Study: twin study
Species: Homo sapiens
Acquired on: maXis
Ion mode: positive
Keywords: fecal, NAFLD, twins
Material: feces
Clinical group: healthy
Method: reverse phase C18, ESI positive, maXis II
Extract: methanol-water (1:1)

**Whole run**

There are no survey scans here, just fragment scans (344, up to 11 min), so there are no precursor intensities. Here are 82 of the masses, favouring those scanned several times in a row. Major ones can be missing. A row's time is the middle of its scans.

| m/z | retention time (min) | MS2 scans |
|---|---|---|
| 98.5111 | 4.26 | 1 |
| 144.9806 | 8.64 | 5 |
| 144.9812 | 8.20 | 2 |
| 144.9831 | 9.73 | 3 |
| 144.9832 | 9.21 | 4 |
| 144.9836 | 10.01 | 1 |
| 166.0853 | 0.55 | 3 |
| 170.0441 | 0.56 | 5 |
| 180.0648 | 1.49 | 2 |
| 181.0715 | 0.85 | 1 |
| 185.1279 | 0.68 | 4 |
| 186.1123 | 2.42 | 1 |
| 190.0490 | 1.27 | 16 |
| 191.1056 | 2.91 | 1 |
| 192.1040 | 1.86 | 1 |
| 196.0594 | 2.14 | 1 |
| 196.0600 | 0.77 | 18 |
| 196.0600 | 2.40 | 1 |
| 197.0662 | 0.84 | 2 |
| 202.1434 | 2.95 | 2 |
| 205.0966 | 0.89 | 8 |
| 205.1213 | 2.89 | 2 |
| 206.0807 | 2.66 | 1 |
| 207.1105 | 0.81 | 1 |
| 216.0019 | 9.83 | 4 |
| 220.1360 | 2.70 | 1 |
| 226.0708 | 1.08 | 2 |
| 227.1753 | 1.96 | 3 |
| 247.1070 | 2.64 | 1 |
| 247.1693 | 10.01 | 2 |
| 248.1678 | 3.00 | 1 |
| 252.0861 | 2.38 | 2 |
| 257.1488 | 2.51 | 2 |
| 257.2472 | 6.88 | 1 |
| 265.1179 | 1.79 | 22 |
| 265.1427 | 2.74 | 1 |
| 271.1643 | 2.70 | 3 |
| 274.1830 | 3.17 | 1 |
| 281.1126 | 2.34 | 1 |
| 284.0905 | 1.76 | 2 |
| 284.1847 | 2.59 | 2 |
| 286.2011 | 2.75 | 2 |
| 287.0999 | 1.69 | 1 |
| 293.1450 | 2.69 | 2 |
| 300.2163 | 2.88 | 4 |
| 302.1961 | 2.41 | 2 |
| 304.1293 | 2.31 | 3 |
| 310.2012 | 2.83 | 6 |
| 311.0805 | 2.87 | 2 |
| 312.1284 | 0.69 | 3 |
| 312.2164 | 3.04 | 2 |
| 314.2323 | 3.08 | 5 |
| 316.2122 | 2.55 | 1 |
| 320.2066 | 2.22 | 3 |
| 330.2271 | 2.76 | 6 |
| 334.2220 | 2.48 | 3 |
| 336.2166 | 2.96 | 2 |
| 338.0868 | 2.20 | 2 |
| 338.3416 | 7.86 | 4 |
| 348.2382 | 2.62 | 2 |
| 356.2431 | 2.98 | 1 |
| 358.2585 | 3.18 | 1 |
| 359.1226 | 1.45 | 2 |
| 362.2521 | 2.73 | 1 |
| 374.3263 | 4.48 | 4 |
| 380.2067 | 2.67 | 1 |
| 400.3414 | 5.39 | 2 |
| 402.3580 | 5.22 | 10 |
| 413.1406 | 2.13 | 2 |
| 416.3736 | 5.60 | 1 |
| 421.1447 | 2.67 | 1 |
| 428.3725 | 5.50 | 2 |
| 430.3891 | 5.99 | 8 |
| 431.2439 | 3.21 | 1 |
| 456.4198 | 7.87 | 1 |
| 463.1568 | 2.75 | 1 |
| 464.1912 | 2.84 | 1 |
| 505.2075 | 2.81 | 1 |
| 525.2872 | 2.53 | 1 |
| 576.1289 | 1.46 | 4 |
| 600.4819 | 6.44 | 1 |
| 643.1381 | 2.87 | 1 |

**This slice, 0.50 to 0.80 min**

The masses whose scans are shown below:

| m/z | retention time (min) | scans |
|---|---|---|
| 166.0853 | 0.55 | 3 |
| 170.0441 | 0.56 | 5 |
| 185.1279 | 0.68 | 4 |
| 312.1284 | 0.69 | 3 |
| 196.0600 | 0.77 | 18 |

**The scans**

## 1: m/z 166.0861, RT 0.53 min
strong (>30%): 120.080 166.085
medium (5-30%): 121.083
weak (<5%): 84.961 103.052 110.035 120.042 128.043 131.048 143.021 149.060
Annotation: [M+H]+ of C9H11NO2; best candidate, uncertain: Phenylalanine, NC(Cc1ccccc1)C(=O)O. (p = 0.52). Class: Carboxylic acids and derivatives.
Annotated peaks:
m/z 166.085 C9H12NO2+ precursor
m/z 120.080 C8H10N+ (loss of CH2O2)
Possible structures for C9H11NO2 [M+H]+ (probability):
Phenylalanine, NC(Cc1ccccc1)C(=O)O 52%
none of these 48%

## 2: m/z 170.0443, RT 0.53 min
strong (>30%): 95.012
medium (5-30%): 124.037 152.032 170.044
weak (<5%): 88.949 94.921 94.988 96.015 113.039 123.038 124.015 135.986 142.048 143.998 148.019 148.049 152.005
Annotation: Ion formula probably C7H8NO4+. This spectrum alone may not be enough to confirm it. (p = 0.69).
Annotated peaks:
m/z 170.044 C7H8NO4+ precursor
m/z 95.012 C5H3O2+ (loss of C2H5NO2)

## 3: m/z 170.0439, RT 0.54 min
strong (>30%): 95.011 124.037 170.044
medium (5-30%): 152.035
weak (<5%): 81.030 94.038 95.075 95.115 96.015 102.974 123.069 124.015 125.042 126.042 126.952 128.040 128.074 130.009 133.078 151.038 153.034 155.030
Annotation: Ion formula probably C7H8NO4+. This spectrum alone may not be enough to confirm it.

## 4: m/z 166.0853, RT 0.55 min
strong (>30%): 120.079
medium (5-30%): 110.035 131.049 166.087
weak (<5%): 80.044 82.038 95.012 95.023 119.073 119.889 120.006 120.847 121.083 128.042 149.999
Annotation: Ion formula C9H12NO2+; adduct and structure open. This scan alone may not settle the call.

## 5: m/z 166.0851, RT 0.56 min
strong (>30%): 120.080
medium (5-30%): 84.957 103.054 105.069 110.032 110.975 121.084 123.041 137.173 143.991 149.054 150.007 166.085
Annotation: [M+H]+ of C9H11NO2; best candidate, uncertain: Phenylalanine, NC(Cc1ccccc1)C(=O)O. This scan alone may not settle the call. (p = 0.54).
Annotated peaks:
m/z 166.085 C9H12NO2+ precursor
m/z 120.080 C8H10N+ (loss of CH2O2)
m/z 105.069 C8H9+ (loss of CH3NO2)
m/z 103.054 C8H7+ (loss of CH5NO2)
Possible structures for C9H11NO2 [M+H]+ (probability):
Phenylalanine, NC(Cc1ccccc1)C(=O)O 54%
none of these 46%

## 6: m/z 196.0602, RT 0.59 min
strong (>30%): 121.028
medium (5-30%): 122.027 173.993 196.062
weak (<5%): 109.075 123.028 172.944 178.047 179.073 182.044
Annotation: Ion formula C9H10NO4+; adduct and structure open. This scan alone may not settle the call. (p = 0.98).
Annotated peaks:
m/z 196.062 C9H10NO4+ precursor
m/z 121.028 C7H5O2+ (loss of C2H5NO2)

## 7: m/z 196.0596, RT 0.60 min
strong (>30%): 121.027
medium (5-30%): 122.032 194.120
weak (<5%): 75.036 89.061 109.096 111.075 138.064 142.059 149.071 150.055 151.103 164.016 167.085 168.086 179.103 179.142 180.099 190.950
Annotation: Ion formula C9H10NO4+; adduct and structure open. This scan alone may not settle the call. (p = 0.91).
Annotated peaks:
m/z 121.027 C7H5O2+ (loss of C2H5NO2)

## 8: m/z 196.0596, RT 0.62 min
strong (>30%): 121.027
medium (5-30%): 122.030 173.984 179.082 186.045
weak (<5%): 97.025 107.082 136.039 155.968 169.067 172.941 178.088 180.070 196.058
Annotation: Ion formula C9H10NO4+; adduct and structure open. This scan alone may not settle the call. Some main peaks are unassigned, so the spectrum may be mixed.

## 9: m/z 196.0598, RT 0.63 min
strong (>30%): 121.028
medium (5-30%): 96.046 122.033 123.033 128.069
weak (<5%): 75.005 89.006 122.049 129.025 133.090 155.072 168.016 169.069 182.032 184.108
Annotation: Ion formula C9H10NO4+; adduct and structure open. (p = 0.97). Class: Benzene and substituted derivatives. This scan alone may not settle the call.
Annotated peaks:
m/z 121.028 C7H5O2+ (loss of C2H5NO2)

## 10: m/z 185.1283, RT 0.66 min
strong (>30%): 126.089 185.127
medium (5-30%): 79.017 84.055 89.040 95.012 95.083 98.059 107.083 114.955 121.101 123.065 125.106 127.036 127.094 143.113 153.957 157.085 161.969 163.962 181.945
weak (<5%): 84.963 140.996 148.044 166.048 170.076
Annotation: C9H17N2O2+; most likely C9H16N2O2 as [M+H]+. No structure assigned.

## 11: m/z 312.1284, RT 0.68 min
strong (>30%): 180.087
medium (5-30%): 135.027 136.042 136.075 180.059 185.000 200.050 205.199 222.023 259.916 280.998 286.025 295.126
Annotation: Tentatively N2,N2-Dimethylguanosine, CN(C)c1nc2c(ncn2C2OC(CO)C(O)C2O)c(=O)[nH]1 or a related isomer (C12H17N5O5, [M+H]+). This scan alone may not settle the call. (p = 0.58).
Annotated peaks:
m/z 180.087 C7H10N5O+
m/z 136.075 C8H10NO+
Possible structures for C12H17N5O5 [M+H]+ (probability):
N2,N2-Dimethylguanosine, CN(C)c1nc2c(ncn2C2OC(CO)C(O)C2O)c(=O)[nH]1 48%
none of these 52%

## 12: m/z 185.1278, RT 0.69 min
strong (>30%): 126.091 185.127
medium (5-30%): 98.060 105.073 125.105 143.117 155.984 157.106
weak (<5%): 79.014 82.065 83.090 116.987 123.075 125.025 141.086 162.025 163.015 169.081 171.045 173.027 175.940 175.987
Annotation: C9H17N2O2+; most likely C9H16N2O2 as [M+H]+. No structure assigned. (p = 0.87).
Annotated peaks:
m/z 185.127 C9H17N2O2+ precursor
m/z 143.117 C7H15N2O+ (loss of C2H2O)
m/z 126.091 C7H12NO+ (loss of C2H5NO)
m/z 98.060 C5H8NO+ (loss of C4H9NO)
m/z 82.065 C5H8N+
Possible structures for C9H16N2O2 [M+H]+ (probability):
N-[3-(2-oxopyrrolidin-1-yl)propyl]acetamide, CC(=O)NCCCN1CCCC1=O 44%
none of these 56%

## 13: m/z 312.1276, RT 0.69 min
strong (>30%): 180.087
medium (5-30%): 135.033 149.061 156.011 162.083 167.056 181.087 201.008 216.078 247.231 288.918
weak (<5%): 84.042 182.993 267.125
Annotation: Tentatively N2,N2-Dimethylguanosine, CN(C)c1nc2c(ncn2C2OC(CO)C(O)C2O)c(=O)[nH]1 or a related isomer (C12H17N5O5, [M+H]+). This scan alone may not settle the call. (p = 0.59).
Annotated peaks:
m/z 180.087 C7H10N5O+
m/z 167.056 C6H7N4O2+
Possible structures for C12H17N5O5 [M+H]+ (probability):
N2,N2-Dimethylguanosine, CN(C)c1nc2c(ncn2C2OC(CO)C(O)C2O)c(=O)[nH]1 48%
none of these 52%

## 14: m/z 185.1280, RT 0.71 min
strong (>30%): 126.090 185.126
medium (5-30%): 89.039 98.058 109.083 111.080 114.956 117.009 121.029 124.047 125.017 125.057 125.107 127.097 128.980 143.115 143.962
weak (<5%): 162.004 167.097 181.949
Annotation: Precursor loses C2H4O2 to 125.107. Fragments with one fitting formula: 125.107 C7H13N2+. Candidate ion formulas, none certain: C9H17N2O2+, score 0.11.

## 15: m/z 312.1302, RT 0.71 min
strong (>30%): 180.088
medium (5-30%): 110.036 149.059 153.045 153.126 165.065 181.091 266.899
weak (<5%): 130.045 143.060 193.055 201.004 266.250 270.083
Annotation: [M+H]+ of C12H17N5O5; best candidate, uncertain: N2,N2-Dimethylguanosine, CN(C)c1nc2c(ncn2C2OC(CO)C(O)C2O)c(=O)[nH]1. (p = 0.51).
Annotated peaks:
m/z 193.055 C4H9N4O5+
m/z 180.088 C7H10N5O+
m/z 165.065 C8H9N2O2+
m/z 149.059 C9H9O2+
m/z 143.060 C9H7N2+
m/z 110.036 C6H6O2+•
Possible structures for C12H17N5O5 [M+H]+ (probability):
N2,N2-Dimethylguanosine, CN(C)c1nc2c(ncn2C2OC(CO)C(O)C2O)c(=O)[nH]1 51%
none of these 49%

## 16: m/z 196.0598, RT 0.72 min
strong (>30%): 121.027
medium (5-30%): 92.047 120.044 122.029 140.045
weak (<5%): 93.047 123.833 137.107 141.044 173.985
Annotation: Ion formula C9H10NO4+; adduct and structure open. This scan alone may not settle the call. Some main peaks are unassigned, so the spectrum may be mixed.

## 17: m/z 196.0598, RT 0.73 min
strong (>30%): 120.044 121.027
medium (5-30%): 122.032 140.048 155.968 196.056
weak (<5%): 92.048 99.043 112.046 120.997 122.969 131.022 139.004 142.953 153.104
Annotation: C9H10NO4+; most likely C9H9NO4 as [M+H]+. No structure assigned. Some main peaks are unassigned, so the spectrum may be mixed.

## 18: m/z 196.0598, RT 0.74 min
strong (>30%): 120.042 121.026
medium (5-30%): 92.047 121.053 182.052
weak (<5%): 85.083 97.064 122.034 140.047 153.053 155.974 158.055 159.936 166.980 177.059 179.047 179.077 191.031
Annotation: Ion formula C9H10NO4+; adduct and structure open. This scan alone may not settle the call. Some main peaks are unassigned, so the spectrum may be mixed.

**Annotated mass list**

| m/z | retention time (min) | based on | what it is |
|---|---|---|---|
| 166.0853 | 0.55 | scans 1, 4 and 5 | tentatively Phenylalanine, C9H11NO2 [M+H]+ |
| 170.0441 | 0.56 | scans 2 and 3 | tentatively C7H8NO4+ |
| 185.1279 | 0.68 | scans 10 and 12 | probably C9H16N2O2 [M+H]+ |
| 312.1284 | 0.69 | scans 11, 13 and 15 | tentatively N2,N2-Dimethylguanosine or an isomer, C12H17N5O5 [M+H]+ |
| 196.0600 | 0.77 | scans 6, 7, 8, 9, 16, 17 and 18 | probably C9H9NO4 [M+H]+ (the spectrum may be mixed) |